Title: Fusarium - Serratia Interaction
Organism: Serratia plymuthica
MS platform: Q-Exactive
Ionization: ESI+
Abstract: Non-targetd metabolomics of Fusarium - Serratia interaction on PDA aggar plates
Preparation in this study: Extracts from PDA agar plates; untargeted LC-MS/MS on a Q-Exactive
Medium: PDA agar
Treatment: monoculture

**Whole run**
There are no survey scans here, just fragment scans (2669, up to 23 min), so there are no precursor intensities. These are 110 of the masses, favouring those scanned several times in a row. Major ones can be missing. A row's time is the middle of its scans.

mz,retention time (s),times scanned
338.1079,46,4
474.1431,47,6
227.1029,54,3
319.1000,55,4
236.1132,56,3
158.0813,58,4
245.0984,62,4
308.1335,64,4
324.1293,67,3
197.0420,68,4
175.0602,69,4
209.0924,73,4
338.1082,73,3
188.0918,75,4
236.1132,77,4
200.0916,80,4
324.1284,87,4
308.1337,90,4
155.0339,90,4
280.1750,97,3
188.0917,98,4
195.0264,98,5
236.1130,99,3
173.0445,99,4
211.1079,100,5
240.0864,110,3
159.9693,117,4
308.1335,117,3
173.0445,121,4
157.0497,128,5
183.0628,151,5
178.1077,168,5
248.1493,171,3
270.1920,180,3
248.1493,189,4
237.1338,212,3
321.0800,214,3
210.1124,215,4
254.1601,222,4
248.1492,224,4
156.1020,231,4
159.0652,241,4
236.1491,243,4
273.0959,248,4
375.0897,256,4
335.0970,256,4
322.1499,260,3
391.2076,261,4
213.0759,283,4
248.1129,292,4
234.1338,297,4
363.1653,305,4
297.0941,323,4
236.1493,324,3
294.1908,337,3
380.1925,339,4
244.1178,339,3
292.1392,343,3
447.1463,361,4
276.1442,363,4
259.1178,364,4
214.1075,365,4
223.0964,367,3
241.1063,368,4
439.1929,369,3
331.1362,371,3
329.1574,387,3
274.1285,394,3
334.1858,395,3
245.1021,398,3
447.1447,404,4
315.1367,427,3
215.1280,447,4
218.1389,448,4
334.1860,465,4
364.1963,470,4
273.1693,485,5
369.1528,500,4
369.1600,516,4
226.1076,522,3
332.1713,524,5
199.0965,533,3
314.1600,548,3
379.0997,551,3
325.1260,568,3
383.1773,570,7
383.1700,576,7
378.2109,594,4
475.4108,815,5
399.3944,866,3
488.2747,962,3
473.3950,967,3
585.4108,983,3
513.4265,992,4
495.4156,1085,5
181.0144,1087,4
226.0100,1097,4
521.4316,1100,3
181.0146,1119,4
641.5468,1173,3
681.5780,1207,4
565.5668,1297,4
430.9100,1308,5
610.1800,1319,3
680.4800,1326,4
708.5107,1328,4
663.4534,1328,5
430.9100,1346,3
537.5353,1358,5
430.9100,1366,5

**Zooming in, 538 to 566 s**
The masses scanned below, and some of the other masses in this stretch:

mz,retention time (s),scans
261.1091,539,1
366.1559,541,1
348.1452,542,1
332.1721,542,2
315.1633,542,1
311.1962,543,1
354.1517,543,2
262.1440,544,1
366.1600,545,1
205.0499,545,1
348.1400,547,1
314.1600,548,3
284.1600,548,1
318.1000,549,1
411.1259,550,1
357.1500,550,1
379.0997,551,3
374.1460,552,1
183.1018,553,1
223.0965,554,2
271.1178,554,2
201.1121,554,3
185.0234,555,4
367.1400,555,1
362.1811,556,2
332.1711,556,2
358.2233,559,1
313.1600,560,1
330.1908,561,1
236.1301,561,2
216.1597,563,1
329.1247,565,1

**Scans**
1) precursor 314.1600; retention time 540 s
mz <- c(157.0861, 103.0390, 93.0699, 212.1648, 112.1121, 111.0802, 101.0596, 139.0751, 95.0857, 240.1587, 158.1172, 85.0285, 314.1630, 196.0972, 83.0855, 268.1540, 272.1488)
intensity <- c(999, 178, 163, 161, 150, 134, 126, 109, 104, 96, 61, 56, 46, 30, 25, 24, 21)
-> Composition C15H24NO6+; not identified further. Estimated probability 0.99.
Peak assignments:
  314.1630: precursor
  240.1587: C13H22NO3+ (loss of C2H2O3)
  212.1648: C12H22NO2+ (loss of C3H2O4)
  158.1172: C8H16NO2+ (loss of C7H8O4)
  157.0861: C8H13O3+ (loss of C7H11NO3)
  139.0751: C8H11O2+ (loss of C7H13NO4)
  112.1121: C7H14N+
  111.0802: C7H11O+
  103.0390: C4H7O3+
  101.0596: C5H9O2+
  95.0857: C7H11+
  93.0699: C7H9+
  85.0285: C4H5O2+

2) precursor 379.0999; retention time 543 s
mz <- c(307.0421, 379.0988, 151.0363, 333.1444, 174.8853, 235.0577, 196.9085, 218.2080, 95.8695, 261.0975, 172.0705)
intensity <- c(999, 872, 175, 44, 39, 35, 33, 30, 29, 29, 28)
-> Tentative formulas, best first: C16H20NaO9+, score 0.66. The first would be C16H20O9 as [M+Na]+. Under C16H20NaO9+: fragment formulas: 307.0421 C12H12NaO8+, 151.0363 C6H8NaO3+.

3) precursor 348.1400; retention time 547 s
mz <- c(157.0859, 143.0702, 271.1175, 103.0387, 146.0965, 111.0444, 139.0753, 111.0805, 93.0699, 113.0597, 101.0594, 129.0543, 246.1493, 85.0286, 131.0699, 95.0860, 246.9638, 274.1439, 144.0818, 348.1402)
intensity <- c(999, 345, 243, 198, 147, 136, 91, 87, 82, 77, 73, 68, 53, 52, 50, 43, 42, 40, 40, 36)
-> Tentative formulas, best first: C13H22N3O8+, score 0.86. The first would be C13H21N3O8 as [M+H]+. Under C13H22N3O8+: fragment formulas: 157.0859 C8H13O3+, 146.0965 C10H12N+, 143.0702 C7H11O3+, 139.0753 C8H11O2+, 131.0699 C6H11O3+, 129.0543 C6H9O3+, 113.0597 C6H9O2+, 111.0805 C7H11O+, 111.0444 C6H7O2+, 103.0387 C4H7O3+, 101.0594 C5H9O2+, 95.0860 C7H11+, 93.0699 C7H9+, 85.0286 C4H5O2+.

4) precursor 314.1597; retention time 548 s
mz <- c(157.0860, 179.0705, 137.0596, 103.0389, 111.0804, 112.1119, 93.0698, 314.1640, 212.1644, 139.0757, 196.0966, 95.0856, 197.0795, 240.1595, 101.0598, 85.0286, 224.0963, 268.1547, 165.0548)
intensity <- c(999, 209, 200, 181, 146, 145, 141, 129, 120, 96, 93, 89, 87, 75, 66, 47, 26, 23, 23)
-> Composition C15H24NO6+; not identified further. Estimated probability 0.99.
Peak assignments:
  240.1595: C13H22NO3+ (loss of C2H2O3)
  212.1644: C12H22NO2+ (loss of C3H2O4)
  196.0966: C10H14NO3+ (loss of C5H10O3)
  179.0705: C10H11O3+ (loss of C5H13NO3)
  157.0860: C8H13O3+ (loss of C7H11NO3)
  139.0757: C8H11O2+ (loss of C7H13NO4)
  137.0596: C8H9O2+ (loss of C7H15NO4)
  112.1119: C7H14N+
  111.0804: C7H11O+
  103.0389: C4H7O3+
  101.0598: C5H9O2+
  95.0856: C7H11+
  93.0698: C7H9+
  85.0286: C4H5O2+

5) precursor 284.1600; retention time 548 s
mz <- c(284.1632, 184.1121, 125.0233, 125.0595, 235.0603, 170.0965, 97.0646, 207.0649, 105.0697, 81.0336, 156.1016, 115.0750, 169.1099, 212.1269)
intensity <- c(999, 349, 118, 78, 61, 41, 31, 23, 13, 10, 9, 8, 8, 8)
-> By mass alone: 125.0233 C6H5O3+. Tentative formulas, best first: C13H22N3O4+, score 0.08.

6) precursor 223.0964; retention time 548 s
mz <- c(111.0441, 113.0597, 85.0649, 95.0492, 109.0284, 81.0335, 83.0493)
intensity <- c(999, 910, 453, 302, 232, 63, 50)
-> Likely formula C12H14O4 ([M+H]+, ion C12H15O4+). Estimated probability 0.95.
Chance of each structure for C12H14O4 [M+H]+:
  (4-hydroxyphenyl) 6-oxohexanoate, O=CCCCCC(=O)Oc1ccc(O)cc1 (7%)
  CC(=O)CCCC(=O)Oc1cccc(O)c1 (in silico) (4%)
  CC(=O)CCCC(=O)Oc1ccc(O)cc1 (in silico) (3%)
  something else (86%)
Peak assignments:
  113.0597: C6H9O2+ (loss of C6H6O2)
  111.0441: C6H7O2+ (loss of C6H8O2)
  109.0284: C6H5O2+ (loss of C6H10O2)
  95.0492: C6H7O+ (loss of C6H8O3)
  85.0649: C5H9O+ (loss of C7H6O3)
  83.0493: C5H7O+ (loss of C7H8O3)
  81.0335: C5H5O+ (loss of C7H10O3)

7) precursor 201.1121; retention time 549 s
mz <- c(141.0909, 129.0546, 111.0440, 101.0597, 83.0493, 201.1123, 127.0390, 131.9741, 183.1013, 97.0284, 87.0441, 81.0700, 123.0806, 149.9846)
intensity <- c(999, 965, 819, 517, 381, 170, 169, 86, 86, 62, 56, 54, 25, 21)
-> Composition C10H17O4+; not identified further. Estimated probability 0.99.
Peak assignments:
  201.1123: precursor
  183.1013: C10H15O3+ (loss of H2O)
  141.0909: C8H13O2+ (loss of C2H4O2)
  129.0546: C6H9O3+ (loss of C4H8O)
  127.0390: C6H7O3+ (loss of C4H10O)
  111.0440: C6H7O2+ (loss of C4H10O2)
  101.0597: C5H9O2+ (loss of C5H8O2)
  97.0284: C5H5O2+ (loss of C5H12O2)
  87.0441: C4H7O2+ (loss of C6H10O2)
  83.0493: C5H7O+ (loss of C5H10O3)
  81.0700: C6H9+ (loss of C4H8O4)

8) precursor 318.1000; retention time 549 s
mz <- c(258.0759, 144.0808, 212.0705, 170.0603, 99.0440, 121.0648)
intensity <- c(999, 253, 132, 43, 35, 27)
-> Tentative composition C16H16NO6+. Estimated probability 0.64.
Peak assignments:
  258.0759: C14H12NO4+ (loss of C2H4O2)
  212.0705: C13H10NO2+ (loss of C3H6O4)
  170.0603: C11H8NO+ (loss of C5H8O5)
  144.0808: C10H10N+ (loss of C6H6O6)

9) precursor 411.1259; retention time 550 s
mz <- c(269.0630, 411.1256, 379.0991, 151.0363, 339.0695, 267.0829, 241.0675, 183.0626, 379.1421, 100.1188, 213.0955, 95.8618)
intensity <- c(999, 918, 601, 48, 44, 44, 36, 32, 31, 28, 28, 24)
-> Tentative composition C17H24NaO10+. Estimated probability 0.83.
Peak assignments:
  411.1256: precursor
  379.0991: C16H20NaO9+ (loss of CH4O)
  269.0630: C10H14NaO7+ (loss of C7H10O3)
  267.0829: C11H16NaO6+ (loss of C6H8O4)
  151.0363: C6H8NaO3+

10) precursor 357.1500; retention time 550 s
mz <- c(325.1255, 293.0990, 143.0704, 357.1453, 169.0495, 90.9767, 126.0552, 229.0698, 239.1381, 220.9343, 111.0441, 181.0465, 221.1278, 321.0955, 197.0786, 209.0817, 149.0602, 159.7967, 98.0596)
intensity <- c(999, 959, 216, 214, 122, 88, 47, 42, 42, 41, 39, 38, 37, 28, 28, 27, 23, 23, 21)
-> Likely formula C15H26O8 ([M+Na]+, ion C15H26NaO8+). Estimated probability 0.78.
Peak assignments:
  325.1255: C14H22NaO7+ (loss of CH4O)
  229.0698: C10H13O6+
  169.0495: C8H9O4+
  143.0704: C7H11O3+

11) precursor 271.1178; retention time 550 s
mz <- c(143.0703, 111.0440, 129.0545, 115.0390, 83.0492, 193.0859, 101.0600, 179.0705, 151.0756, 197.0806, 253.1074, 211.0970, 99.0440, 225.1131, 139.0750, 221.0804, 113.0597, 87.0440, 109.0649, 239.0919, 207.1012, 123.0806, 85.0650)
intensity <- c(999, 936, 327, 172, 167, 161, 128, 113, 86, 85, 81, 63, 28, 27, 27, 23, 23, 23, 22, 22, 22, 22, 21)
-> Tentative composition C13H19O6+. Estimated probability 0.68.
Peak assignments:
  253.1074: C13H17O5+ (loss of H2O)
  211.0970: C11H15O4+ (loss of C2H4O2)
  197.0806: C10H13O4+ (loss of C3H6O2)
  193.0859: C11H13O3+ (loss of C2H6O3)
  179.0705: C10H11O3+ (loss of C3H8O3)
  151.0756: C9H11O2+ (loss of C4H8O4)
  143.0703: C7H11O3+ (loss of C6H8O3)
  129.0545: C6H9O3+ (loss of C7H10O3)
  115.0390: C5H7O3+ (loss of C8H12O3)
  111.0440: C6H7O2+ (loss of C7H12O4)
  101.0600: C5H9O2+ (loss of C8H10O4)
  83.0492: C5H7O+ (loss of C8H12O5)

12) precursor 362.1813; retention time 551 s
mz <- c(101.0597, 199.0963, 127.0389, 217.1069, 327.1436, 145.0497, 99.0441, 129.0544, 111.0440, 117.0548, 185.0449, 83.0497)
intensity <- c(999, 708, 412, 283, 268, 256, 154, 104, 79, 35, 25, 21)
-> Likely formula C16H24O8 ([M+NH4]+, ion C16H28NO8+). Estimated probability 0.98.
Peak assignments:
  327.1436: C16H23O7+ (loss of H2O + NH3)
  217.1069: C10H17O5+ (loss of C6H11NO3)
  199.0963: C10H15O4+ (loss of C6H13NO4)
  145.0497: C6H9O4+
  129.0544: C6H9O3+
  127.0389: C6H7O3+
  111.0440: C6H7O2+
  101.0597: C5H9O2+
  99.0441: C5H7O2+

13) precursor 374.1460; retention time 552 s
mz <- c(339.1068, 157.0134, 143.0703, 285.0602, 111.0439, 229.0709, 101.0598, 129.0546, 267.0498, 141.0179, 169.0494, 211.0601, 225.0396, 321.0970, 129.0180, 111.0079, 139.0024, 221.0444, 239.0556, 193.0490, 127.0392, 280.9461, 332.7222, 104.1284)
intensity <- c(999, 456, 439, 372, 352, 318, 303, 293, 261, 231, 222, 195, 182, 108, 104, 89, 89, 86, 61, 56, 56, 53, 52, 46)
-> By mass alone: 157.0134 C6H5O5+, 143.0703 C7H11O3+, 129.0546 C6H9O3+, 127.0392 C6H7O3+, 111.0079 C5H3O3+, 101.0598 C5H9O2+. Tentative formulas, best first: C16H24NO9+, score 0.46.

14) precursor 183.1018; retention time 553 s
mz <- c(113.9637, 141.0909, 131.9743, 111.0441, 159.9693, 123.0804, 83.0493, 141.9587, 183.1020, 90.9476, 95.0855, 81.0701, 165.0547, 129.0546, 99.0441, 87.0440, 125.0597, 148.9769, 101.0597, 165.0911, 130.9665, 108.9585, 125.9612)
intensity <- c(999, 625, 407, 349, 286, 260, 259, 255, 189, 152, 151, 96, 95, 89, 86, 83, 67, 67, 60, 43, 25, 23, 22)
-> Composition C10H15O3+; not identified further. Much of the strong signal is not assigned to this ion.

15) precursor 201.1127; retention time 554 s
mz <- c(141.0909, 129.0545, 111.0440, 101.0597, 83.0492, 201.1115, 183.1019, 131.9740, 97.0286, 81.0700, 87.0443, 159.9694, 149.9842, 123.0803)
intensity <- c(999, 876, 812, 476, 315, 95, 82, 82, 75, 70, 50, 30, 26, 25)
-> Composition C10H17O4+; not identified further. Estimated probability 0.99.
Peak assignments:
  201.1115: precursor
  183.1019: C10H15O3+ (loss of H2O)
  141.0909: C8H13O2+ (loss of C2H4O2)
  129.0545: C6H9O3+ (loss of C4H8O)
  111.0440: C6H7O2+ (loss of C4H10O2)
  101.0597: C5H9O2+ (loss of C5H8O2)
  97.0286: C5H5O2+ (loss of C5H12O2)
  87.0443: C4H7O2+ (loss of C6H10O2)
  83.0492: C5H7O+ (loss of C5H10O3)
  81.0700: C6H9+ (loss of C4H8O4)

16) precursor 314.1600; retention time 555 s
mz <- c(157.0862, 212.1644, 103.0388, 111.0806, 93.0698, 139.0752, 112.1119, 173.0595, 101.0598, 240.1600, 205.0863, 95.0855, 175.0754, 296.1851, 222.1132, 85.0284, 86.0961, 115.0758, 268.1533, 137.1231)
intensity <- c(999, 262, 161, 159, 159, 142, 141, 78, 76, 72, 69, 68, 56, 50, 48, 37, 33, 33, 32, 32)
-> Composition C15H24NO6+; not identified further. Estimated probability 0.99.
Peak assignments:
  240.1600: C13H22NO3+ (loss of C2H2O3)
  222.1132: C12H16NO3+ (loss of C3H8O3)
  212.1644: C12H22NO2+ (loss of C3H2O4)
  205.0863: C12H13O3+
  157.0862: C8H13O3+ (loss of C7H11NO3)
  139.0752: C8H11O2+ (loss of C7H13NO4)
  112.1119: C7H14N+
  111.0806: C7H11O+
  103.0388: C4H7O3+
  101.0598: C5H9O2+
  95.0855: C7H11+
  93.0698: C7H9+

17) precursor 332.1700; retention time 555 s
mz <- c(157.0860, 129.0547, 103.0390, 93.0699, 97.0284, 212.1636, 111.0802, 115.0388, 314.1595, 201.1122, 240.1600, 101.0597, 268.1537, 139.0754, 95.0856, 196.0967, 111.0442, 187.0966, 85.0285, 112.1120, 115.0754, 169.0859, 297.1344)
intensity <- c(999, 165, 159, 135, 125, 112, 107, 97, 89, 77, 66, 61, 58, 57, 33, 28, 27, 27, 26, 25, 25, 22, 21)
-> Composition C15H26NO7+; not identified further. This ion alone may not settle the call. Estimated probability 0.92.
Peak assignments:
  314.1595: C15H24NO6+ (loss of H2O)
  268.1537: C14H22NO4+ (loss of CH2O2 + H2O)
  240.1600: C13H22NO3+ (loss of C2H4O4)
  212.1636: C12H22NO2+ (loss of C3H4O5)
  201.1122: C10H17O4+ (loss of C5H9NO3)
  157.0860: C8H13O3+ (loss of C7H13NO4)
  139.0754: C8H11O2+ (loss of C7H15NO5)
  129.0547: C6H9O3+
  115.0388: C5H7O3+
  111.0802: C7H11O+
  103.0390: C4H7O3+
  101.0597: C5H9O2+
  97.0284: C5H5O2+
  93.0699: C7H9+

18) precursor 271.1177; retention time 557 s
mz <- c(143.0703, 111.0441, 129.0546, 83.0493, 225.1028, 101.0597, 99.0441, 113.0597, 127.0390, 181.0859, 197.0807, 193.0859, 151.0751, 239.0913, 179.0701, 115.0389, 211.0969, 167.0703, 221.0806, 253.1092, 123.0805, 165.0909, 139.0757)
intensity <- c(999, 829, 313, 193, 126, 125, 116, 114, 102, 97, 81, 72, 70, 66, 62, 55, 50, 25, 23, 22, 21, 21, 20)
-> Tentative composition C13H19O6+. Estimated probability 0.68.
Peak assignments:
  239.0913: C12H15O5+ (loss of CH4O)
  211.0969: C11H15O4+ (loss of C2H4O2)
  197.0807: C10H13O4+ (loss of C3H6O2)
  193.0859: C11H13O3+ (loss of C2H6O3)
  181.0859: C10H13O3+ (loss of C3H6O3)
  179.0701: C10H11O3+ (loss of C3H8O3)
  151.0751: C9H11O2+ (loss of C4H8O4)
  143.0703: C7H11O3+ (loss of C6H8O3)
  129.0546: C6H9O3+ (loss of C7H10O3)
  127.0390: C6H7O3+ (loss of C7H12O3)
  115.0389: C5H7O3+ (loss of C8H12O3)
  113.0597: C6H9O2+ (loss of C7H10O4)
  111.0441: C6H7O2+ (loss of C7H12O4)
  101.0597: C5H9O2+ (loss of C8H10O4)
  99.0441: C5H7O2+ (loss of C8H12O4)
  83.0493: C5H7O+ (loss of C8H12O5)

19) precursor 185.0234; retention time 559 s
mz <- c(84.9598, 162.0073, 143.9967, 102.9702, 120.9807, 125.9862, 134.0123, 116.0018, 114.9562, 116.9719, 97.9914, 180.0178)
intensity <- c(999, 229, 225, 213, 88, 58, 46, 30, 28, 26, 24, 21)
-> Reads as calcium adduct ion (CaC5H9N2O3+). Estimated probability 0.93.

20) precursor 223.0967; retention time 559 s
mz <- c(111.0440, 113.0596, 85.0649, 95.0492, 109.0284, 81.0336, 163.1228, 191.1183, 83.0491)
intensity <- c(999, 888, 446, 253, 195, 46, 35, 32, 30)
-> Composition C12H15O4+; not identified further. Estimated probability 1.00.
Peak assignments:
  113.0596: C6H9O2+ (loss of C6H6O2)
  111.0440: C6H7O2+ (loss of C6H8O2)
  109.0284: C6H5O2+ (loss of C6H10O2)
  95.0492: C6H7O+ (loss of C6H8O3)
  85.0649: C5H9O+ (loss of C7H6O3)
  81.0336: C5H5O+ (loss of C7H10O3)

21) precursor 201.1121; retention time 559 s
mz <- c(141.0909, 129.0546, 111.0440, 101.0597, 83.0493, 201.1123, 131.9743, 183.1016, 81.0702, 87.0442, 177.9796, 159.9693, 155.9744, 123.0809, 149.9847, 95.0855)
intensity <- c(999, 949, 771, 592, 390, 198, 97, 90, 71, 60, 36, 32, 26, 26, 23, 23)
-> Composition C10H17O4+; not identified further. Estimated probability 0.99.
Peak assignments:
  201.1123: precursor
  183.1016: C10H15O3+ (loss of H2O)
  141.0909: C8H13O2+ (loss of C2H4O2)
  129.0546: C6H9O3+ (loss of C4H8O)
  111.0440: C6H7O2+ (loss of C4H10O2)
  101.0597: C5H9O2+ (loss of C5H8O2)
  87.0442: C4H7O2+ (loss of C6H10O2)
  83.0493: C5H7O+ (loss of C5H10O3)
  81.0702: C6H9+ (loss of C4H8O4)

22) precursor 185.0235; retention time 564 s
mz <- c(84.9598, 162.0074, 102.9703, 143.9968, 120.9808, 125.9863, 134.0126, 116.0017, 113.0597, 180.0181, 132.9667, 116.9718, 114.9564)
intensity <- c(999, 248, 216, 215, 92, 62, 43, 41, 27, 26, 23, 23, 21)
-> Reads as calcium adduct ion (CaC5H9N2O3+). Estimated probability 0.93.

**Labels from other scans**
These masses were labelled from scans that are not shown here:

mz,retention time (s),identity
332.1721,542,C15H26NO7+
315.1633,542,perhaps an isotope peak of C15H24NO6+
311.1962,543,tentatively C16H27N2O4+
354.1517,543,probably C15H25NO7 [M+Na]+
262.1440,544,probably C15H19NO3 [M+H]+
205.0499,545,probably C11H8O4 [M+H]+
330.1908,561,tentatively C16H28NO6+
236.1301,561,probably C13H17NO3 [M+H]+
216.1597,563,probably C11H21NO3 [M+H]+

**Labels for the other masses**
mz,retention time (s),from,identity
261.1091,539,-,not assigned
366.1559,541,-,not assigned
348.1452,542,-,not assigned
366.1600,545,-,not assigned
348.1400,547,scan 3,not assigned
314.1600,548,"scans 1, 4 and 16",C15H24NO6+
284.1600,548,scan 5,not assigned
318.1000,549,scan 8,tentatively C16H16NO6+
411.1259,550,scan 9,tentatively C17H24NaO10+
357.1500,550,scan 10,probably C15H26O8 [M+Na]+
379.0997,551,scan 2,not assigned
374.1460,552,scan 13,not assigned
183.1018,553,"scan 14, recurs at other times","probably C10H15O3+ (the spectrum may be mixed) (perhaps background, or a peak's tail)"
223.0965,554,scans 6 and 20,probably C12H14O4 [M+H]+
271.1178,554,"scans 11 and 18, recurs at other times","tentatively C13H19O6+ (perhaps background, or a peak's tail)"
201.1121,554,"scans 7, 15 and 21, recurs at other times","C10H17O4+ (perhaps background, or a peak's tail)"
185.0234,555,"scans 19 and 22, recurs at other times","probably a calcium adduct ion (perhaps background, or a peak's tail)"
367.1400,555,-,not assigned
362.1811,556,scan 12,probably C16H24O8 [M+NH4]+
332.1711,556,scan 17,probably C15H26NO7+
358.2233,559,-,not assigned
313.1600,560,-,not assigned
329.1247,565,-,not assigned